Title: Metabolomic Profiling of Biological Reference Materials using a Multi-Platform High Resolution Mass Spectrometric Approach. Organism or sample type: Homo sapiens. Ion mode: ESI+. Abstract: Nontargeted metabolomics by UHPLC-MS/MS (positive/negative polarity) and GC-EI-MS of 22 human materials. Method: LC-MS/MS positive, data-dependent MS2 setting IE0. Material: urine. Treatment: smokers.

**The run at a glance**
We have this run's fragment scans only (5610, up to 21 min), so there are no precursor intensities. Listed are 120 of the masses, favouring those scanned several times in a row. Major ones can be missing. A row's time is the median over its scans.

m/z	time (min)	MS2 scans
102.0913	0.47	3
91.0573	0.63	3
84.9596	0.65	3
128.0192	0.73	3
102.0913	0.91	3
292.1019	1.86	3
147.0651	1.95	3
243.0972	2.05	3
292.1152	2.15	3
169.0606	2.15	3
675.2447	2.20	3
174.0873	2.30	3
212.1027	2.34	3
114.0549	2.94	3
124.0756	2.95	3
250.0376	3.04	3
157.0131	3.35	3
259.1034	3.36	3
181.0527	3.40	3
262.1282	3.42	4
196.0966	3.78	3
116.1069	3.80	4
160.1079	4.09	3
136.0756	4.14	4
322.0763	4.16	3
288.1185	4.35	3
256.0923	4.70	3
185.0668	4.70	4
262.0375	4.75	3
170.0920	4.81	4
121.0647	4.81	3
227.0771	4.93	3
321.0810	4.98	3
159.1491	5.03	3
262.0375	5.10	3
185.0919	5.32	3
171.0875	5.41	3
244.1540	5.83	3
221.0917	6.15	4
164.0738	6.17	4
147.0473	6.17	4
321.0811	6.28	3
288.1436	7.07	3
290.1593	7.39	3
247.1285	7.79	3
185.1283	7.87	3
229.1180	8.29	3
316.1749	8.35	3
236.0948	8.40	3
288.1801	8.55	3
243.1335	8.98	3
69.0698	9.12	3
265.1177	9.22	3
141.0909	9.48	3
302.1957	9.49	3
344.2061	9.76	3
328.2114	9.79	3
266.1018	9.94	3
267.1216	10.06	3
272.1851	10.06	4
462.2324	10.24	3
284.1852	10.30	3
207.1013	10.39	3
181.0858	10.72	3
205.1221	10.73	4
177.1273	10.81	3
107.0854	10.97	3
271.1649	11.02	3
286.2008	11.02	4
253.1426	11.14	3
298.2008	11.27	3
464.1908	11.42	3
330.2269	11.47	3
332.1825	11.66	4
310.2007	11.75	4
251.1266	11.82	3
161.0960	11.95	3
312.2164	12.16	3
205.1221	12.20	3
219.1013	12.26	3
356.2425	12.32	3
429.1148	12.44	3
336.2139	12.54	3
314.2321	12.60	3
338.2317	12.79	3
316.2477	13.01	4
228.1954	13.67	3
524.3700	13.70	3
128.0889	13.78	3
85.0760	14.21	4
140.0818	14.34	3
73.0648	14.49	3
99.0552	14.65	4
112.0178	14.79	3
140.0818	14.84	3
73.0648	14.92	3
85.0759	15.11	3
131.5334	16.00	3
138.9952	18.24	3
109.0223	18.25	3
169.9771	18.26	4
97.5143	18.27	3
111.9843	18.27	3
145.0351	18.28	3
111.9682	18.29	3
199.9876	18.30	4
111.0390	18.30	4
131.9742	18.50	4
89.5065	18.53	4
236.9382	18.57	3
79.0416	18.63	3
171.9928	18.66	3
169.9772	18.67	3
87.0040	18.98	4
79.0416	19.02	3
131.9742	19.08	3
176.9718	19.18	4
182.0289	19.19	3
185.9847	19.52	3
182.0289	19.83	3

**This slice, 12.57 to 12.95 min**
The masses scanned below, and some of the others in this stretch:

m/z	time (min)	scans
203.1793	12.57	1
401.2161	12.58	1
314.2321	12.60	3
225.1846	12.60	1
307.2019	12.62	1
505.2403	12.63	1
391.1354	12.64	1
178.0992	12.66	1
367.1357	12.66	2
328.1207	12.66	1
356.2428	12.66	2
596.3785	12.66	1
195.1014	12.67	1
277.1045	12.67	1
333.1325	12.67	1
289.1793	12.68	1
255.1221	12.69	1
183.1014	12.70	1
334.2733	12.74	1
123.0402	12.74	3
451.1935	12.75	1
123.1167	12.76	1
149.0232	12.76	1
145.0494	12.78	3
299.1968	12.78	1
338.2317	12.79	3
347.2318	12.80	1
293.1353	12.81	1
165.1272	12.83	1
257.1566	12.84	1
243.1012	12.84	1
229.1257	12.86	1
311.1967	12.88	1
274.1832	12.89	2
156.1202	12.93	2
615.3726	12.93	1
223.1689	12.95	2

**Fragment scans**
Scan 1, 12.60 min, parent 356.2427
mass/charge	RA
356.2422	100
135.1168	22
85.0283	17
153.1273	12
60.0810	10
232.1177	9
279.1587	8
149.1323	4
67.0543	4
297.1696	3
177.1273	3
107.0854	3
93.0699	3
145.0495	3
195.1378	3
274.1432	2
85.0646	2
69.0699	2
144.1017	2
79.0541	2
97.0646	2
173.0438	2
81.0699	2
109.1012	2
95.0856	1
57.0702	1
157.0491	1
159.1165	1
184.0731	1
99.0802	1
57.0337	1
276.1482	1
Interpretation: acylcarnitine; CAR 12:2;O; C19H33NO5; [M+H]+.
Peak formulas, by exact mass: 57.0702 C4H9+; 60.0810 C3H10N+; 67.0543 C5H7+; 69.0699 C5H9+; 79.0541 C6H7+; 81.0699 C6H9+; 85.0283 C4H5O2+; 85.0646 C5H9O+; 93.0699 C7H9+; 95.0856 C7H11+; 97.0646 C6H9O+; 107.0854 C8H11+; 109.1012 C8H13+; 135.1168 C10H15+; 144.1017 C7H14NO2+; 145.0495 C6H9O4+; 149.1323 C11H17+; 153.1273 C10H17O+; 157.0491 C7H9O4+ (C12H25NO lost); 159.1165 C12H15+; 173.0438 C7H9O5+ (C12H25N lost); 177.1273 C12H17O+ (C7H17NO4 lost); 195.1378 C12H19O2+ (C7H15NO3 lost); 232.1177 C10H18NO5+ (C9H16 lost); 279.1587 C16H23O4+; 297.1696 C16H25O5+ (C3H9N lost); 356.2422 C19H34NO5+ (precursor)

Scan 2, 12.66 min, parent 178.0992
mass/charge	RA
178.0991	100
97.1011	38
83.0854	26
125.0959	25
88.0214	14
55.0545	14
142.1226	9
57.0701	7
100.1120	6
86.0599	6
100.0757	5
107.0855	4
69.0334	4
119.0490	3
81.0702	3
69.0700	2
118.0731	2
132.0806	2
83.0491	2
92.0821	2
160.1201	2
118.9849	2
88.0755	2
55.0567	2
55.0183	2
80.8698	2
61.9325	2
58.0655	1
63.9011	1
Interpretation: C8H17ClNO+; most likely C8H16ClNO as [M+H]+. No structure assigned.
Peak formulas, by exact mass: 55.0183 C3H3O+; 55.0545 C4H7+ (C4H10ClNO lost); 57.0701 C4H9+ (C4H8ClNO lost); 69.0334 C4H5O+; 69.0700 C5H9+ (C3H8ClNO lost); 81.0702 C6H9+; 83.0491 C5H7O+; 83.0854 C6H11+ (C2H6ClNO lost); 86.0599 C4H8NO+ (C4H9Cl lost); 88.0755 C4H10NO+ (C4H7Cl lost); 97.1011 C7H13+ (CH4ClNO lost); 100.0757 C5H10NO+ (C3H7Cl lost); 100.1120 C6H14N+ (C2H3ClO lost); 142.1226 C8H16NO+ (HCl lost); 178.0991 C8H17ClNO+ (precursor)
Possible structures for C8H16ClNO [M+H]+ (probability): 8-chlorooctanamide, NC(=O)CCCCCCCCl 0.34; 3-chlorooctanamide, CCCCCC(Cl)CC(N)=O 0.06; not listed 0.60

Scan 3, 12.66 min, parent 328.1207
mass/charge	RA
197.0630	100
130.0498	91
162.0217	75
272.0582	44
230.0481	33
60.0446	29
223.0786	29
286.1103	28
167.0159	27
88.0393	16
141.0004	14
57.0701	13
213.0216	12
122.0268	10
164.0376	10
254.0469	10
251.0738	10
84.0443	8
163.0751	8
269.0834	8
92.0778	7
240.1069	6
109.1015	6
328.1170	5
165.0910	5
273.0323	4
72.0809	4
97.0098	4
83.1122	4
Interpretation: C15H22NO5S+; most likely C15H21NO5S as [M+H]+. No structure assigned.
Peak formulas, by exact mass: 57.0701 C4H9+; 60.0446 C2H6NO+; 72.0809 C4H10N+; 84.0443 C4H6NO+; 88.0393 C3H6NO2+; 97.0098 C5H5S+; 109.1015 C8H13+; 122.0268 C3H8NO2S+; 130.0498 C5H8NO3+ (C10H14O2S lost); 141.0004 C6H5O2S+ (C9H17NO3 lost); 162.0217 C5H8NO3S+ (C10H14O2 lost); 163.0751 C10H11O2+ (C5H11NO3S lost); 164.0376 C5H10NO3S+ (C10H12O2 lost); 165.0910 C10H13O2+ (C5H9NO3S lost); 167.0159 C8H7O2S+ (C7H15NO3 lost); 197.0630 C10H13O2S+ (C5H9NO3 lost); 213.0216 C9H9O4S+ (C6H13NO lost); 223.0786 C12H15O2S+ (C3H7NO3 lost); 230.0481 C9H12NO4S+ (C6H10O lost); 251.0738 C13H15O3S+ (C2H7NO2 lost); 269.0834 C13H17O4S+ (C2H5NO lost); 272.0582 C11H14NO5S+ (C4H8 lost); 286.1103 C13H20NO4S+ (C2H2O lost)
Possible structures for C15H21NO5S [M+H]+ (probability): CC(=O)NC(CSc1cc(O)c(C(C)(C)C)cc1O)C(=O)O (in silico) 0.09; CC(=O)NC(CSc1c(O)ccc(O)c1C(C)(C)C)C(=O)O (in silico) 0.03; not listed 0.88

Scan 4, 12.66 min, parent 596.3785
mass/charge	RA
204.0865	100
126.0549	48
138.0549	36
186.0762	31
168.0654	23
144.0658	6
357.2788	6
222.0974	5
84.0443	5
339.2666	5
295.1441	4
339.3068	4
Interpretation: [M+H]+ of C32H53NO9; a weak lead is CC(=O)NC1C(OC2CC3C4CCC(C(C)CCC(=O)O)C4(C)CCC3C3(C)CCC(O)CC23)OC(CO)C(O)C1O or something close to it. Class: Steroids and steroid derivatives.
Peak formulas, by exact mass: 84.0443 C4H6NO+; 126.0549 C6H8NO2+; 138.0549 C7H8NO2+; 144.0658 C6H10NO3+; 168.0654 C8H10NO3+; 186.0762 C8H12NO4+; 204.0865 C8H14NO5+; 222.0974 C8H16NO6+; 357.2788 C24H37O2+
Possible structures for C32H53NO9 [M+H]+ (probability): CC(=O)NC1C(OC2CC3C4CCC(C(C)CCC(=O)O)C4(C)CCC3C3(C)CCC(O)CC23)OC(CO)C(O)C1O 0.09; CC(=O)NC1C(OC2CCC3(C)C(C2)CC(O)C2C3CCC3(C)C(C(C)CCC(=O)O)CCC23)OC(CO)C(O)C1O 0.08; CC(=O)NC1C(OC2CC3CC(O)CCC3(C)C3CCC4(C)C(C(C)CCC(=O)O)CCC4C23)OC(CO)C(O)C1O 0.05; CC(=O)NC1C(OC2CCC3(C)C(CCC4C3CC(O)C3(C)C(C(C)CCC(=O)O)CCC43)C2)OC(CO)C(O)C1O 0.05; CC(=O)NC1C(OC2CCC3(C)C(C2)C(O)CC2C4CCC(C(C)CCC(=O)O)C4(C)CCC23)OC(CO)C(O)C1O 0.04; not listed 0.69

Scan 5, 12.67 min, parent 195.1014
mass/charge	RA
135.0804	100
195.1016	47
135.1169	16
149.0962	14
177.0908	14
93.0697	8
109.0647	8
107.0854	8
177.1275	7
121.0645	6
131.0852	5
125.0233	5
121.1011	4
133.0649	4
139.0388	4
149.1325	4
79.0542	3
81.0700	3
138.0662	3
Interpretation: Composition C11H15O3+; not identified further.
Peak formulas, by exact mass: 93.0697 C7H9+ (C4H6O3 lost); 107.0854 C8H11+ (C3H4O3 lost); 109.0647 C7H9O+ (C4H6O2 lost); 121.0645 C8H9O+ (C3H6O2 lost); 121.1011 C9H13+ (C2H2O3 lost); 125.0233 C6H5O3+ (C5H10 lost); 131.0852 C10H11+ (CH2O2 + H2O lost); 135.0804 C9H11O+ (C2H4O2 lost); 149.0962 C10H13O+ (CH2O2 lost); 177.0908 C11H13O2+ (H2O lost); 195.1016 C11H15O3+ (precursor)

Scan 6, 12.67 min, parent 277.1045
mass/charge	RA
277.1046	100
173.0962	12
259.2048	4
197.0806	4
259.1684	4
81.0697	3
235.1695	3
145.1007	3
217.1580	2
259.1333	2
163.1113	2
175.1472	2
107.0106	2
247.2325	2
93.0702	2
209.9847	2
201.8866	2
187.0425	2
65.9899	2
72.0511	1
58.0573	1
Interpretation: Best ion formula, uncertain: C13H18NaO5+. This ion alone may not settle the call.

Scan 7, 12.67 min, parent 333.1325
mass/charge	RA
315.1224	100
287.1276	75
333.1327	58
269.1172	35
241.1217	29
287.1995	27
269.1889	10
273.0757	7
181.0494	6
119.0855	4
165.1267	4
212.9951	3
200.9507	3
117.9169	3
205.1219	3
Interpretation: C18H21O6+; most likely C18H20O6 as [M+H]+. No structure assigned.
Peak formulas, by exact mass: 181.0494 C9H9O4+ (C9H12O2 lost); 241.1217 C16H17O2+ (C2H4O4 lost); 269.1172 C17H17O3+ (CH2O2 + H2O lost); 273.0757 C15H13O5+ (C3H8O lost); 287.1276 C17H19O4+ (CH2O2 lost); 315.1224 C18H19O5+ (H2O lost); 333.1327 C18H21O6+ (precursor)
Possible structures for C18H20O6 [M+H]+ (probability): CC1(C)Oc2cc(CC(=O)O)cc(O)c2C2C=C(C(=O)O)CCC21 0.23; not listed 0.77

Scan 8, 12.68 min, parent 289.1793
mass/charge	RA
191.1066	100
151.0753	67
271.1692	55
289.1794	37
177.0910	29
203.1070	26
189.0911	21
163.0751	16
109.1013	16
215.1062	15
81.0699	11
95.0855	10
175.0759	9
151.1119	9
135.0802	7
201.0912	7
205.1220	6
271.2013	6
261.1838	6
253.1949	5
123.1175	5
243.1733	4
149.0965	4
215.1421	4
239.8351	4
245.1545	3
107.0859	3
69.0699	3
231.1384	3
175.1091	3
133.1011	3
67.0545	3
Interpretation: Composition C18H25O3+; not identified further.
Peak formulas, by exact mass: 81.0699 C6H9+; 95.0855 C7H11+ (C11H14O3 lost); 109.1013 C8H13+ (C10H12O3 lost); 123.1175 C9H15+ (C9H10O3 lost); 135.0802 C9H11O+ (C9H14O2 lost); 149.0965 C10H13O+ (C8H12O2 lost); 151.0753 C9H11O2+ (C9H14O lost); 151.1119 C10H15O+ (C8H10O2 lost); 163.0751 C10H11O2+ (C8H14O lost); 175.0759 C11H11O2+ (C7H14O lost); 177.0910 C11H13O2+ (C7H12O lost); 189.0911 C12H13O2+ (C6H12O lost); 191.1066 C12H15O2+ (C6H10O lost); 201.0912 C13H13O2+ (C5H12O lost); 203.1070 C13H15O2+ (C5H10O lost); 205.1220 C13H17O2+ (C5H8O lost); 215.1062 C14H15O2+ (C4H10O lost); 215.1421 C15H19O+ (C3H6O2 lost); 243.1733 C17H23O+ (CH2O2 lost); 261.1838 C17H25O2+ (CO lost); 271.1692 C18H23O2+ (H2O lost); 289.1794 C18H25O3+ (precursor)

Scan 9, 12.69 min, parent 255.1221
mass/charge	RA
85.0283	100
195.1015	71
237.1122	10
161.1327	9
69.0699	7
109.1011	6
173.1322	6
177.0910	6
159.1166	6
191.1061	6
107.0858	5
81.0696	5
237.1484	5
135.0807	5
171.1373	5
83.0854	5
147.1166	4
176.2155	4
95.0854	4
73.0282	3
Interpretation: Best ion formula, uncertain: C13H19O5+.
Peak formulas, by exact mass: 69.0699 C5H9+ (C8H10O5 lost); 81.0696 C6H9+ (C7H10O5 lost); 83.0854 C6H11+ (C7H8O5 lost); 85.0283 C4H5O2+ (C9H14O3 lost); 107.0858 C8H11+ (C5H8O5 lost); 109.1011 C8H13+ (C5H6O5 lost); 135.0807 C9H11O+ (C4H8O4 lost); 147.1166 C11H15+ (C2H4O5 lost); 159.1166 C12H15+ (CH4O5 lost); 171.1373 C10H19O2+ (C3O3 lost); 177.0910 C11H13O2+ (C2H6O3 lost); 191.1061 C12H15O2+ (CH2O2 + H2O lost); 195.1015 C11H15O3+ (C2H4O2 lost); 237.1122 C13H17O4+ (H2O lost)

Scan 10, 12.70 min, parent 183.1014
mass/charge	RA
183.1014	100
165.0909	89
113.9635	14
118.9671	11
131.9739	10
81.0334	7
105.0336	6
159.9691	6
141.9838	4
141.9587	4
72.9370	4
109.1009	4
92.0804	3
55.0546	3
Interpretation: C10H15O3+; most likely C10H14O3 as [M+H]+. No structure assigned.
Peak formulas, by exact mass: 81.0334 C5H5O+ (C5H10O2 lost); 105.0336 C7H5O+; 109.1009 C8H13+ (C2H2O3 lost); 165.0909 C10H13O2+ (H2O lost); 183.1014 C10H15O3+ (precursor)

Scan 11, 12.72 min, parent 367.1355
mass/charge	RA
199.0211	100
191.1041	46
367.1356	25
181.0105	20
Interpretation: C16H24NaO8+; most likely C16H24O8 as [M+Na]+. No structure assigned. Class: Organooxygen compounds.
Peak formulas, by exact mass: 181.0105 C6H6NaO5+ (C10H18O3 lost); 191.1041 C10H16NaO2+ (C6H8O6 lost); 199.0211 C6H8NaO6+ (C10H16O2 lost); 367.1356 C16H24NaO8+ (precursor)

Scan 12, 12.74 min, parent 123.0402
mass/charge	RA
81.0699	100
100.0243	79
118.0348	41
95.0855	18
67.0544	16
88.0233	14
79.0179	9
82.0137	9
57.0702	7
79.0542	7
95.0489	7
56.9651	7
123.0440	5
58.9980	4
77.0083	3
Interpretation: Reads as magnesium adduct ion (MgC4H7N2O+).

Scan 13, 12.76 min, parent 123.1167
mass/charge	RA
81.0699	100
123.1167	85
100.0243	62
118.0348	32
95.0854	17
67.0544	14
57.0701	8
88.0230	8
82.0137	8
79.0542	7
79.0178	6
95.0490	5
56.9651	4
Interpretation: Best ion formula, uncertain: C9H15+.
Peak formulas, by exact mass: 57.0701 C4H9+ (C5H6 lost); 67.0544 C5H7+ (C4H8 lost); 79.0542 C6H7+ (C3H8 lost); 81.0699 C6H9+ (C3H6 lost); 95.0854 C7H11+ (C2H4 lost); 123.1167 C9H15+ (precursor)

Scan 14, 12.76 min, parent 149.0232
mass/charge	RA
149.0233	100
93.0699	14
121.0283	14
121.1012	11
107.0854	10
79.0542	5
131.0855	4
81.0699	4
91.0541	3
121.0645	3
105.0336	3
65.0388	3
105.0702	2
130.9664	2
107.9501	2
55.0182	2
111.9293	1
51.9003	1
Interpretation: Composition C8H5O3+; not identified further.

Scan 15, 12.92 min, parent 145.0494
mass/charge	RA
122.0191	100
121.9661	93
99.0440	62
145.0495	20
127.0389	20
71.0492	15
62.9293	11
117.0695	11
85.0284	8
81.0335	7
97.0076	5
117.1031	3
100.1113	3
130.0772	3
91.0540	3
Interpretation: Composition C6H9O4+; not identified further. Some main peaks are unassigned, so the spectrum may be mixed.

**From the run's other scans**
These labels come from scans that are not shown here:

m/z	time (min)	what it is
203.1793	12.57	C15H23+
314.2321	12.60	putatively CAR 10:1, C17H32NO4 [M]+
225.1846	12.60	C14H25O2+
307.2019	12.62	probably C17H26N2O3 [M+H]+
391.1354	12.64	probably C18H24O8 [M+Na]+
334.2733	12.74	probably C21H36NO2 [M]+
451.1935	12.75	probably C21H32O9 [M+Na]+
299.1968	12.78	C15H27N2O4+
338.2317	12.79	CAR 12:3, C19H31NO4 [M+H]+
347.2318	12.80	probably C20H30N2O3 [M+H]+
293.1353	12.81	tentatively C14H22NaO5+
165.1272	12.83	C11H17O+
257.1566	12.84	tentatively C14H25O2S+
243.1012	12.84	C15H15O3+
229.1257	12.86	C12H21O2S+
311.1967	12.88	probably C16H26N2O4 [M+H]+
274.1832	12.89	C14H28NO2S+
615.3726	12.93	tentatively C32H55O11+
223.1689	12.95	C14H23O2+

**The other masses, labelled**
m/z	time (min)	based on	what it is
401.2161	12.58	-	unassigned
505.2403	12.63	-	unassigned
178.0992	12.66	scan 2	probably C8H16ClNO [M+H]+
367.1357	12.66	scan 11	probably C16H24O8 [M+Na]+
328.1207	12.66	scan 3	probably C15H21NO5S [M+H]+
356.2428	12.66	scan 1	CAR 12:2;O, C19H33NO5 [M+H]+
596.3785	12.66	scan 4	tentatively CC(=O)NC1C(OC2CC3C4CCC(C(C)CCC(=O)O)C4(C)CCC3C3(C)CCC(O)CC23)OC(CO)C(O)C1O or an isomer, C32H53NO9 [M+H]+
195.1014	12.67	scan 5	C11H15O3+
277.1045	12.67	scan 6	tentatively C13H18NaO5+
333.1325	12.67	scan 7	probably C18H20O6 [M+H]+
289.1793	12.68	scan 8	C18H25O3+
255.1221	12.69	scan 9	tentatively C13H19O5+
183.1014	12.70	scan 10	probably C10H14O3 [M+H]+
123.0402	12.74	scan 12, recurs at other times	probably a magnesium adduct ion (perhaps background, or a peak's tail)
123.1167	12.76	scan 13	tentatively C9H15+
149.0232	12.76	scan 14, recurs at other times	probably C8H5O3+ (perhaps background, or a peak's tail)
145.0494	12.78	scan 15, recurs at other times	probably C6H9O4+ (the spectrum may be mixed) (perhaps background, or a peak's tail)
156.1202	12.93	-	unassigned